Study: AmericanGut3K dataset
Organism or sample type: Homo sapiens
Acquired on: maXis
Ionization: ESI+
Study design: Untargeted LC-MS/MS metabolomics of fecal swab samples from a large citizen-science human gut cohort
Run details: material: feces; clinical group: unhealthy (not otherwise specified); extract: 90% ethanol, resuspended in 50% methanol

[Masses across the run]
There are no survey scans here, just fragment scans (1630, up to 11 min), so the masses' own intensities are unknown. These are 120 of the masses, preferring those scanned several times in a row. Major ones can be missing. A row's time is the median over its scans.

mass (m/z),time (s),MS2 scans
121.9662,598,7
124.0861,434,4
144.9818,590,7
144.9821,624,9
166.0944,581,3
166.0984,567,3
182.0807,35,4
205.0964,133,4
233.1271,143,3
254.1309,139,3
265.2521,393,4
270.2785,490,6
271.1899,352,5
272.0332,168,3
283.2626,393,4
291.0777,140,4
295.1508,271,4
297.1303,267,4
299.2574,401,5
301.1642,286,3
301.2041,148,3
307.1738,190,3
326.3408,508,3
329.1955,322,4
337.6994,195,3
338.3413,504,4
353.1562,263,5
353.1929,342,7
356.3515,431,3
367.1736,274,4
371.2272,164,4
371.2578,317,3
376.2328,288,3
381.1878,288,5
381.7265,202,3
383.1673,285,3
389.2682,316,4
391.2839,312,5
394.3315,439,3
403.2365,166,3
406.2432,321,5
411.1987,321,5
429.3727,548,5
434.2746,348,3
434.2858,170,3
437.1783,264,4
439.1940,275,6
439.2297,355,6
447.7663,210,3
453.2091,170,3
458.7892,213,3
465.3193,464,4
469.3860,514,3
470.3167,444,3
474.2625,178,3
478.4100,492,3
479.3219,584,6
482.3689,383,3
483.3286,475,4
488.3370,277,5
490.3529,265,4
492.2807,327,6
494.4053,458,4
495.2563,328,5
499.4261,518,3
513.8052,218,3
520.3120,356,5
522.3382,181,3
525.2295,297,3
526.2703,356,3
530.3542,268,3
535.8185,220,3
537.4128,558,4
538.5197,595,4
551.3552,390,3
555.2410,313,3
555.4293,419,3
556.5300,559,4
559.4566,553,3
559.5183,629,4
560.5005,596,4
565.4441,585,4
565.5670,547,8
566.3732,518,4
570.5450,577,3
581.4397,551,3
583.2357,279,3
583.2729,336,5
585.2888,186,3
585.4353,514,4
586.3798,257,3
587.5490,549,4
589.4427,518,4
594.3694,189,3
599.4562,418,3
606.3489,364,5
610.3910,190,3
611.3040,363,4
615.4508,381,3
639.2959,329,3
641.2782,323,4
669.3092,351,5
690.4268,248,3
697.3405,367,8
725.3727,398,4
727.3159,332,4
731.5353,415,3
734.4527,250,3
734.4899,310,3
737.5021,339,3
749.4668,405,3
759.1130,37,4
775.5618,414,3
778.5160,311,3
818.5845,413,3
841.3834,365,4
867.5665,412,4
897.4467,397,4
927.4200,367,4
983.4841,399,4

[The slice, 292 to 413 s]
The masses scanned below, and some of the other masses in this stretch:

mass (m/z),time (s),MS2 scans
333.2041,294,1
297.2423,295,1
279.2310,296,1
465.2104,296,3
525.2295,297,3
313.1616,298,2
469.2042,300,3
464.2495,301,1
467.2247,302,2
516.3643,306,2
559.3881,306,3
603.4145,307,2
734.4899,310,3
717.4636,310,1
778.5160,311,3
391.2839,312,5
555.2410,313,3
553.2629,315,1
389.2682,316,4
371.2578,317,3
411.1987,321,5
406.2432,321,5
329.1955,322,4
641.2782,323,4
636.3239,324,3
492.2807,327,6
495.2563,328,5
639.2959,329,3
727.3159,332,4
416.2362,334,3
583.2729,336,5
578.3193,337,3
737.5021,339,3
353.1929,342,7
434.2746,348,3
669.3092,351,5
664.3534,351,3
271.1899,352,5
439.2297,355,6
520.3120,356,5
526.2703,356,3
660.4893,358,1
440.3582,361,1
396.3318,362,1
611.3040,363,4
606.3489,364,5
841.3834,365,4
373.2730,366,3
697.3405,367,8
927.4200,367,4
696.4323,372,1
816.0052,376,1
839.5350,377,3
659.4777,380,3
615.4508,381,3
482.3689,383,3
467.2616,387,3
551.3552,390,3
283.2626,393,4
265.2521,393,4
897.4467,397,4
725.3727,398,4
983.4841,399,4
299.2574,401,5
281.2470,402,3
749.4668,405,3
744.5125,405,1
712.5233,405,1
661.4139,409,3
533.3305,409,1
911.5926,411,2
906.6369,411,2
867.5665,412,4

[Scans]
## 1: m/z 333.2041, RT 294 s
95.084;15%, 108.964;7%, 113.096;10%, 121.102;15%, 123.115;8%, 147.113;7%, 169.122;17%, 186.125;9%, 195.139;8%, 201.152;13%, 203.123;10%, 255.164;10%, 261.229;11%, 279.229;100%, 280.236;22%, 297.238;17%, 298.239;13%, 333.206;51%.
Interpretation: Best ion formula, uncertain: C20H29O4+. A better scan would help confirm this. Some main peaks are unassigned, so the spectrum may be mixed.

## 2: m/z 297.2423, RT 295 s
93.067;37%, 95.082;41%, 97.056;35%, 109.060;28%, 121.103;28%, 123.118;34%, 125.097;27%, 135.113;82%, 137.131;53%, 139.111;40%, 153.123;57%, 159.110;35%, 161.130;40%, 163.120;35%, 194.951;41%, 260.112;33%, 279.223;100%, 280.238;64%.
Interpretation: The ion is C18H33O3+. Some main peaks are unassigned, so the spectrum may be mixed.

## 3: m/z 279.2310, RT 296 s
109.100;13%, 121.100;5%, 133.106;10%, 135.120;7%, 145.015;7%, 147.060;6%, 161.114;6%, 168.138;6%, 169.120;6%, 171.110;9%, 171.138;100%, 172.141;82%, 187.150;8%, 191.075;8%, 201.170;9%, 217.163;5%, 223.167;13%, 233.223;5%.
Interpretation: Best ion formula, uncertain: C18H31O2+. Estimated probability 0.64.
Structure candidates for C18H30O2 [M+H]+, most likely first: 8-(2-octa-2,7-dienoxyethoxy)octa-1,6-diene, C=CCCCC=CCOCCOCC=CCCCC=C, p=0.05; CC(C)CC=CCC(C)C(=O)OC1(C)CC2CCC1C2, p=0.04; none of these, p=0.91
Peaks: m/z 109.100 C8H13+; m/z 121.100 C9H13+; m/z 171.138 C10H19O2+

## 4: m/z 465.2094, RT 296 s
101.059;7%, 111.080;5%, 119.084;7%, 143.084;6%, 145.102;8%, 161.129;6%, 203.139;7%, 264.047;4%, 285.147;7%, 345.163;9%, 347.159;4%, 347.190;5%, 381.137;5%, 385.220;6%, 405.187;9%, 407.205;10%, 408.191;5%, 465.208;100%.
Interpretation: Best ion formula, uncertain: C22H34NaO9+.

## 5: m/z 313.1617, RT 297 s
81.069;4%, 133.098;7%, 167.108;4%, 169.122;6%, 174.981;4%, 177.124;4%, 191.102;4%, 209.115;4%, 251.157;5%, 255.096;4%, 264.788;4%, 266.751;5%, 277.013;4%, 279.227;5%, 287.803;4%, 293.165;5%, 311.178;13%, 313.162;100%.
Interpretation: Best ion formula, uncertain: C14H26NaO6+. A better scan would help confirm this.

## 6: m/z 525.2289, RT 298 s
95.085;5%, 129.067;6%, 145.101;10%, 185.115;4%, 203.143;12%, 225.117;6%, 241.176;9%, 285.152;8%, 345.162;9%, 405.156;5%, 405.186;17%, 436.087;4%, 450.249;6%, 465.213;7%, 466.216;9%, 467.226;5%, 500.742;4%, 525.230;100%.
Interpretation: Best ion formula, uncertain: C24H38NaO11+. A better scan would help confirm this. Estimated probability 0.79.
Peaks: m/z 95.085 C7H11+; m/z 145.101 C11H13+; m/z 185.115 C8H18NaO3+; m/z 203.143 C14H19O+; m/z 241.176 C12H26NaO3+; m/z 285.152 C11H25O8+; m/z 405.156 C21H25O8+; m/z 405.186 C20H30NaO7+; m/z 465.213 C24H33O9+; m/z 525.230 C24H38NaO11+ precursor

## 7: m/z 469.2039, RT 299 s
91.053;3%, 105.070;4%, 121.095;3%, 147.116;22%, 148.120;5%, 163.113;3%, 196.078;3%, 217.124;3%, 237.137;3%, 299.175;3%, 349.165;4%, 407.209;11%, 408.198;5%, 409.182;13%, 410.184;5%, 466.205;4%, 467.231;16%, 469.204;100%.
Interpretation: Best ion formula, uncertain: C21H34NaO10+. A better scan would help confirm this.

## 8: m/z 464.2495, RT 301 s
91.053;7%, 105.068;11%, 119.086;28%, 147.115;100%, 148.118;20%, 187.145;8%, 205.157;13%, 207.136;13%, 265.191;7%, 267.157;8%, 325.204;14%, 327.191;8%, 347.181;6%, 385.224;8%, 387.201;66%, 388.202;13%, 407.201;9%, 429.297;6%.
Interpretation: Best ion formula, uncertain: C21H38NO10+. A better scan would help confirm this.

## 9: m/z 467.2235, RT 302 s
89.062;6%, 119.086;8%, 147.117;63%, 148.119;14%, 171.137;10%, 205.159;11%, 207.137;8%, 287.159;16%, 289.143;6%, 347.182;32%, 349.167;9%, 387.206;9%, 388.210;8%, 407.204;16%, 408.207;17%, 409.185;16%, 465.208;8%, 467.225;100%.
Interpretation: Best ion formula, uncertain: C22H36NaO9+. A better scan would help confirm this. Estimated probability 0.64.
Peaks: m/z 119.086 C9H11+; m/z 147.117 C11H15+; m/z 171.137 C10H19O2+; m/z 205.159 C14H21O+; m/z 207.137 C13H19O2+; m/z 388.210 C19H32O8+•; m/z 407.204 C20H32NaO7+ (loss of C2H4O2); m/z 467.225 C22H36NaO9+ precursor

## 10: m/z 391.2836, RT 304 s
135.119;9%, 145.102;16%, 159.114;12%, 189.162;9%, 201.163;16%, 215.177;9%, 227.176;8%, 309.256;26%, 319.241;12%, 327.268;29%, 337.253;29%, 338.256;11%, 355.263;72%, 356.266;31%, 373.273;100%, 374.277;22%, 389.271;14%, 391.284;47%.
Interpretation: [M+H]+ of C24H38O4; a weak lead is 3a,7k-chenodeoxy-cholic-acid, CC(CCC(=O)O)C1CCC2C3C(=O)CC4CC(O)CCC4(C)C3CCC12C or something close to it. Estimated probability 0.64.
Structure candidates, most likely first: 3a,7k-chenodeoxy-cholic-acid, CC(CCC(=O)O)C1CCC2C3C(=O)CC4CC(O)CCC4(C)C3CCC12C as [M+H]+, p=0.29; 3beta-Hydroxy-11-oxo-5beta-cholan-24-oic Acid, CC(CCC(=O)O)C1CCC2C3CCC4CC(O)CCC4(C)C3C(=O)CC12C as [M+H]+, p=0.09; CC(CCC(=O)O)C1CCC2C3CC(=O)C4CC(O)CCC4(C)C3CCC12C as [M+H]+, p=0.08; 6a,12a-Dihydroxylithocholic acid, CC(CCC(=O)O)C1CCC2C3CC(O)C4CC(O)CCC4(C)C3CC(O)C12C as [M+H-H2O]+, p=0.05; CC(CCC(=O)O)C1CCC2C3CCC4CCCCC4(C)C3C(=O)C(O)C12C as [M+H]+, p=0.03; none of these, p=0.46
Peaks: m/z 201.163 C15H21+; m/z 309.256 C23H33+; m/z 319.241 C24H31+; m/z 327.268 C23H35O+ (loss of CH2O2 + H2O); m/z 337.253 C24H33O+ (loss of 3 H2O); m/z 355.263 C24H35O2+ (loss of 2 H2O); m/z 373.273 C24H37O3+ (loss of H2O); m/z 391.284 C24H39O4+ precursor

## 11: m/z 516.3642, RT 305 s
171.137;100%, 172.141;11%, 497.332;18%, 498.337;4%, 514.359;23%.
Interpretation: Formula candidates: C26H50N3O7+, score 0.11. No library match.

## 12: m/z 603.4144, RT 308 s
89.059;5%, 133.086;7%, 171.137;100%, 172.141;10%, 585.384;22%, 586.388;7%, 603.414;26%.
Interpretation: Low-mass fragments fit 89.059 C4H9O2+. Formula candidates: C38H55N2O4+, score 0.20. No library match.

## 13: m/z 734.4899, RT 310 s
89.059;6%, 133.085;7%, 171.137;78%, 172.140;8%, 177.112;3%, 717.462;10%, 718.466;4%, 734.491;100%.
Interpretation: Likely CCCCCCCC(=O)OCCOCCOCCOCCOCCOCCOCCOCCOCCOCCOCCOCCOCCO (C34H68O15, [M+NH4]+). Estimated probability 0.74. Class: Fatty Acyls.
Structure candidates for C34H68O15 [M+NH4]+, most likely first: CCCCCCCC(=O)OCCOCCOCCOCCOCCOCCOCCOCCOCCOCCOCCOCCOCCO, p=0.74; CCCCC(CC)C(=O)OCCOCCOCCOCCOCCOCCOCCOCCOCCOCCOCCOCCOCCO, p=0.04; none of these, p=0.22
Peaks: m/z 89.059 C4H9O2+ from *CCOCCO; m/z 133.085 C6H13O3+ from *CCOCCOCCO; m/z 171.137 C10H19O2+ from *CCOC(=O)CCCCCCC; m/z 177.112 C8H17O4+ from *CCOCCOCCOCCO; m/z 717.462 C34H69O15+ (loss of NH3); m/z 734.491 C34H72NO15+ precursor

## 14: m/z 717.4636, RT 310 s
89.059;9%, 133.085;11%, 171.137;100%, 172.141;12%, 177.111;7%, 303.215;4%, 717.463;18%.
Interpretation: Comes out with scan 13, and together they fit one molecule, C34H68O15, as [M+NH4]+ there and [M+H]+ here. Likely CCCCCCCC(=O)OCCOCCOCCOCCOCCOCCOCCOCCOCCOCCOCCOCCOCCO (C34H68O15, [M+H]+). Estimated probability 0.75.
Structure candidates for C34H68O15 [M+H]+, most likely first: CCCCCCCC(=O)OCCOCCOCCOCCOCCOCCOCCOCCOCCOCCOCCOCCOCCO, p=0.75; none of these, p=0.25
Peaks: m/z 89.059 C4H9O2+ from *CCOCCO; m/z 133.085 C6H13O3+ from *CCOCCOCCO; m/z 171.137 C10H19O2+ from *CCOC(=O)CCCCCCC; m/z 177.111 C8H17O4+ from *CCOCCOCCOCCO; m/z 303.215 C16H31O5+ from *CCOCCOCCOCCOC(=O)CCCCCCC; m/z 717.463 C34H69O15+ precursor

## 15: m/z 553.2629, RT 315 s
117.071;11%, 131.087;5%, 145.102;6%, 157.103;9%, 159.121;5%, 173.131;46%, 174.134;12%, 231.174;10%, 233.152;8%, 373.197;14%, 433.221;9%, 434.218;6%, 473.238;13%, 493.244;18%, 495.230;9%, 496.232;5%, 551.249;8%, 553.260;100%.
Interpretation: Best ion formula, uncertain: C26H42NaO11+. A better scan would help confirm this. Estimated probability 0.86.
Peaks: m/z 173.131 C13H17+; m/z 231.174 C16H23O+; m/z 373.197 C20H30NaO5+; m/z 473.238 C23H37O10+ (loss of C3H5NaO); m/z 493.244 C26H37O9+; m/z 553.260 C26H42NaO11+ precursor

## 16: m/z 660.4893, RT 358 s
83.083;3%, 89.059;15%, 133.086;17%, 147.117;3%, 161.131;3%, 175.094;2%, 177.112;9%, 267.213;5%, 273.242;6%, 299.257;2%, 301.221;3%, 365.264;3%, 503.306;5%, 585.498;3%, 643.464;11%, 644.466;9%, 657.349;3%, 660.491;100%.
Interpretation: Best ion formula, uncertain: C32H70NO12+.

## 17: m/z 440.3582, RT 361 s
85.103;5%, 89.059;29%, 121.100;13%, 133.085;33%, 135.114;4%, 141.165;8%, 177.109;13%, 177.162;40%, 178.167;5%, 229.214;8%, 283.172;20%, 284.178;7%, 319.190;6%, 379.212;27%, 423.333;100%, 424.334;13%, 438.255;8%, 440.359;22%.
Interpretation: Best ion formula, uncertain: C22H50NO7+. A better scan would help confirm this. Estimated probability 0.73.
Structure candidates for C22H46O7 [M+NH4]+, most likely first: CCCCCCCCCCOCCOCCOCCOCCOCCOCCO, p=0.24; CCCCCCC(CCC)OCCOCCOCCOCCOCCOCCO, p=0.05; none of these, p=0.71
Peaks: m/z 89.059 C4H9O2+; m/z 121.100 C9H13+; m/z 133.085 C6H13O3+; m/z 423.333 C22H47O7+ (loss of NH3); m/z 440.359 C22H50NO7+ precursor

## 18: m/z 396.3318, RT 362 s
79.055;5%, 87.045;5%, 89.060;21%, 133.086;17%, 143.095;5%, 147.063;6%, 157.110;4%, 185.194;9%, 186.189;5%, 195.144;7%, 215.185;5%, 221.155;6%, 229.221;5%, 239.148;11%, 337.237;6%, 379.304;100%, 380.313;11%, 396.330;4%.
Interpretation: [M+NH4]+ of C20H42O6; a weak lead is 2-[2-[2-[2-(2-decoxyethoxy)ethoxy]ethoxy]ethoxy]ethanol, CCCCCCCCCCOCCOCCOCCOCCOCCO or something close to it. A better scan would help confirm this. Estimated probability 0.52.
Peaks: m/z 89.060 C4H9O2+; m/z 133.086 C6H13O3+; m/z 239.148 C10H23O6+; m/z 379.304 C20H43O6+ (loss of NH3); m/z 396.330 C20H46NO6+ precursor

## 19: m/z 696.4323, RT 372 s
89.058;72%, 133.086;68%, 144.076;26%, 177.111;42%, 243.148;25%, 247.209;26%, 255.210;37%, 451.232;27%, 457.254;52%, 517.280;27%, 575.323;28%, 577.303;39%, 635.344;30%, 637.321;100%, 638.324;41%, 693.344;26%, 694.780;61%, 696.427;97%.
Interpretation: Low-mass fragments fit 144.076 C5H10N3O2+, 133.086 C6H13O3+, 89.058 C4H9O2+. Possible markers: 133.086 (polyethylene glycol unit), 89.058 (polyethylene glycol unit). Formula: undetermined. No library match.

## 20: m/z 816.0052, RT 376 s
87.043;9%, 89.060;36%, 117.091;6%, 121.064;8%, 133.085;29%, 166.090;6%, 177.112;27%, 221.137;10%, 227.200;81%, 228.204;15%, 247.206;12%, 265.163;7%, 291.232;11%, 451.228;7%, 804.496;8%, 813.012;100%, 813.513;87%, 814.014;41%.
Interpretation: Low-mass fragments fit 89.060 C4H9O2+, 87.043 C4H7O2+. Possible markers: 89.060 (polyethylene glycol unit). Formula: undetermined. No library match.

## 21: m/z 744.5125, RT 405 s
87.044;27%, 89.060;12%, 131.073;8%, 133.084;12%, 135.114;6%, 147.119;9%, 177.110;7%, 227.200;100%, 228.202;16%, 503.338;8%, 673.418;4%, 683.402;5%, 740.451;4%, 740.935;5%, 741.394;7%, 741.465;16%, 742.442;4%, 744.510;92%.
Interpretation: [M+NH4]+ of C36H70O14; a weak lead is CCCCCCCCCCCC(=O)OCCOCCOCCOCCOCCOCCOCCOCCOCCOCCOCCOC(C)=O or something close to it. A better scan would help confirm this. Estimated probability 0.66.
Peaks: m/z 87.044 C4H7O2+; m/z 89.060 C4H9O2+; m/z 227.200 C14H27O2+; m/z 744.510 C36H74NO14+ precursor

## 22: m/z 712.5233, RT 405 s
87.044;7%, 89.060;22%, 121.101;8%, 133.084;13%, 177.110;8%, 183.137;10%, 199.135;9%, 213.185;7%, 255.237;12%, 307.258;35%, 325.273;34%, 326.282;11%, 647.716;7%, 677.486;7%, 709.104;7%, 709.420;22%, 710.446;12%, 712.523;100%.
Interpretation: Best ion formula, uncertain: C36H74NO12+. A better scan would help confirm this.

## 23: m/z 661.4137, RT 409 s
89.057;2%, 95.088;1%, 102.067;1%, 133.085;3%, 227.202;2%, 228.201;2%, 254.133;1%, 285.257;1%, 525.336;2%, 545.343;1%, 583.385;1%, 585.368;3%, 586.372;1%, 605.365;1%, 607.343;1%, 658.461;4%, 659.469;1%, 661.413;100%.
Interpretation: The ion is C32H62NaO12+. A better scan would help confirm this.

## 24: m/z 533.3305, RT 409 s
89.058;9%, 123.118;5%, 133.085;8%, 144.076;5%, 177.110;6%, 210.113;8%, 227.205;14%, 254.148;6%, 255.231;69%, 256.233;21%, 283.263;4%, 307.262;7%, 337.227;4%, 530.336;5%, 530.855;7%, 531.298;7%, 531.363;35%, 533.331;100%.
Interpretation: Best ion formula, uncertain: C27H49O10+. The call may need more than this one scan. Estimated probability 0.57.
Peaks: m/z 89.058 C4H9O2+; m/z 133.085 C6H13O3+; m/z 255.231 C16H31O2+; m/z 283.263 C18H35O2+; m/z 307.262 C20H35O2+; m/z 533.331 C27H49O10+ precursor

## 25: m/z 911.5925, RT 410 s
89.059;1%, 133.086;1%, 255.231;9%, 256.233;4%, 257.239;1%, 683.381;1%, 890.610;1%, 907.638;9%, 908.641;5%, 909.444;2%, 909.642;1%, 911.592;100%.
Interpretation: Likely CCCCCCCCCCCCCC(=O)OCCOCCOCCOCCOCCOCCOCCOCCOCCOCCOCCOCCOCCOCCOCCO or a close isomer (C44H88O17, [M+Na]+).

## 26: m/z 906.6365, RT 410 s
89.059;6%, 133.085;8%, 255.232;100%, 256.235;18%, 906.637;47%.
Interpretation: Appears at about the same time as scan 25, and together they fit one molecule, C44H88O17, as [M+Na]+ there and [M+NH4]+ here. Likely CCCCCCCCCCCCCC(=O)OCCOCCOCCOCCOCCOCCOCCOCCOCCOCCOCCOCCOCCOCCOCCO or a close isomer (C44H88O17, [M+NH4]+). Estimated probability 0.78. Class: Fatty Acyls.
Peaks: m/z 89.059 C4H9O2+; m/z 133.085 C6H13O3+; m/z 255.232 C16H31O2+; m/z 906.637 C44H92NO17+ precursor

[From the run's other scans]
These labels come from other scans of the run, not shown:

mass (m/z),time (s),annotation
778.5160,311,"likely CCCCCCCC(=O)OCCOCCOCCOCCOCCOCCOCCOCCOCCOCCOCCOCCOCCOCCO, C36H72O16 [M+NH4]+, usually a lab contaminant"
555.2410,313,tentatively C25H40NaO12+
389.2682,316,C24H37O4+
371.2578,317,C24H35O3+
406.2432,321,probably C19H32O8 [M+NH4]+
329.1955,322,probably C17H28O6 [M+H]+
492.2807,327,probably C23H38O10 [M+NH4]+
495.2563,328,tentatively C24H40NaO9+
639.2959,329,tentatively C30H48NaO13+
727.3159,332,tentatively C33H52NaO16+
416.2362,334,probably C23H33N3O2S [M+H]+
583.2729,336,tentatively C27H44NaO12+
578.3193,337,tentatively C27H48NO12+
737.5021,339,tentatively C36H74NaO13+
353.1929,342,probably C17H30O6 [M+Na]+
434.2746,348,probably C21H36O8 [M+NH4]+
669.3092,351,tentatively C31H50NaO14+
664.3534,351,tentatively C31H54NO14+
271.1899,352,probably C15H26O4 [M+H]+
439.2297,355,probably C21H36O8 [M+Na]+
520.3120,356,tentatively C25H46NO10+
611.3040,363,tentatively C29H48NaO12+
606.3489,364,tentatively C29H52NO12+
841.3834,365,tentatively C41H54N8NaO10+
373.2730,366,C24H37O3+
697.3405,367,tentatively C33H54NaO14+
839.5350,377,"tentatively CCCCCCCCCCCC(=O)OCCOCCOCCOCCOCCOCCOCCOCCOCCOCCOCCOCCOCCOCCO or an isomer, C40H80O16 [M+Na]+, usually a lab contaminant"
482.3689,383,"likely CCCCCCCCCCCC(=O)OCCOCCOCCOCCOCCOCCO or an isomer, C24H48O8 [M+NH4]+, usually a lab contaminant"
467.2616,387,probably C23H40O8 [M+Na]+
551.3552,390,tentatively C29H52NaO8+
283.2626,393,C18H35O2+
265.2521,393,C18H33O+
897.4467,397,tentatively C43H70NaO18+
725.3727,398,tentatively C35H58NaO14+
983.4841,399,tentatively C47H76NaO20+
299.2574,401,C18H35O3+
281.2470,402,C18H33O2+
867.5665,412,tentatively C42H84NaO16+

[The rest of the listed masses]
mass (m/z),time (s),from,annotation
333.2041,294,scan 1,tentatively C20H29O4+ (the spectrum may be mixed)
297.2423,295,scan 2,probably C18H33O3+ (the spectrum may be mixed)
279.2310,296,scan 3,tentatively C18H31O2+
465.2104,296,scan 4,tentatively C22H34NaO9+
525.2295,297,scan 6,tentatively C24H38NaO11+
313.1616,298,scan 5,tentatively C14H26NaO6+
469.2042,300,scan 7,tentatively C21H34NaO10+
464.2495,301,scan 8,tentatively C21H38NO10+
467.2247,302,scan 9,tentatively C22H36NaO9+
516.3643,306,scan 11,unknown
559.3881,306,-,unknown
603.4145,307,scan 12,unknown
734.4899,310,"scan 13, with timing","probably [M+NH4]+ of the molecule that gives 717.4636 (C34H68O15), usually a lab contaminant"
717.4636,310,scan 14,"likely CCCCCCCC(=O)OCCOCCOCCOCCOCCOCCOCCOCCOCCOCCOCCOCCOCCO, C34H68O15 [M+H]+, usually a lab contaminant"
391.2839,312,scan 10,"tentatively 3a,7k-chenodeoxy-cholic-acid or an isomer, C24H38O4 [M+H]+"
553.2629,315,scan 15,tentatively C26H42NaO11+
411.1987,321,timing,probably [M+Na]+ of the molecule that gives 406.2432 (C19H32O8)
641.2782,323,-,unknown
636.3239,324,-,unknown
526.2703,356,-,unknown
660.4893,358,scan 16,tentatively C32H70NO12+
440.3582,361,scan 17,tentatively C22H50NO7+
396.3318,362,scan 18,"tentatively 2-[2-[2-[2-(2-decoxyethoxy)ethoxy]ethoxy]ethoxy]ethanol or an isomer, C20H42O6 [M+NH4]+, usually a lab contaminant"
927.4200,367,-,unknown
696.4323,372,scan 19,unknown
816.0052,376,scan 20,unknown
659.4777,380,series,"likely a PEG-type polymer or detergent, one of a series with steps of C2H4O"
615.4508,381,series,"likely a PEG-type polymer or detergent, one of a series with steps of C2H4O"
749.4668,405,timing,"probably [M+Na]+ of the molecule that gives 744.5125 (C36H70O14), usually a lab contaminant"
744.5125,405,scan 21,"tentatively CCCCCCCCCCCC(=O)OCCOCCOCCOCCOCCOCCOCCOCCOCCOCCOCCOC(C)=O or an isomer, C36H70O14 [M+NH4]+, usually a lab contaminant"
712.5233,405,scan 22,tentatively C36H74NO12+
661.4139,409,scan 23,"probably C32H62NaO12+, in a PEG-type series, so probably a contaminant"
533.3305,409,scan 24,tentatively C27H49O10+
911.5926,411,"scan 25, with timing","probably [M+Na]+ of the molecule that gives 906.6369 (C44H88O17), usually a lab contaminant"
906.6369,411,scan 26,"likely CCCCCCCCCCCCCC(=O)OCCOCCOCCOCCOCCOCCOCCOCCOCCOCCOCCOCCOCCOCCOCCO or an isomer, C44H88O17 [M+NH4]+, usually a lab contaminant"

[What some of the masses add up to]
- At 310 s, 2 masses probably come from one molecule, likely CCCCCCCC(=O)OCCOCCOCCOCCOCCOCCOCCOCCOCCOCCOCCOCCOCCO (C34H68O15), usually a lab contaminant: 717.4636 [M+H]+ and 734.4899 [M+NH4]+.
- At 321 s, 2 masses probably come from one molecule, C19H32O8: 406.2432 [M+NH4]+ and 411.1987 [M+Na]+.
- At 405 s, 2 masses probably come from one molecule, tentatively CCCCCCCCCCCC(=O)OCCOCCOCCOCCOCCOCCOCCOCCOCCOCCOCCOC(C)=O or an isomer (C36H70O14), usually a lab contaminant: 744.5125 [M+NH4]+ and 749.4668 [M+Na]+.
- At 411 s, 2 masses probably come from one molecule, likely CCCCCCCCCCCCCC(=O)OCCOCCOCCOCCOCCOCCOCCOCCOCCOCCOCCOCCOCCOCCOCCO or an isomer (C44H88O17), usually a lab contaminant: 906.6369 [M+NH4]+ and 911.5926 [M+Na]+.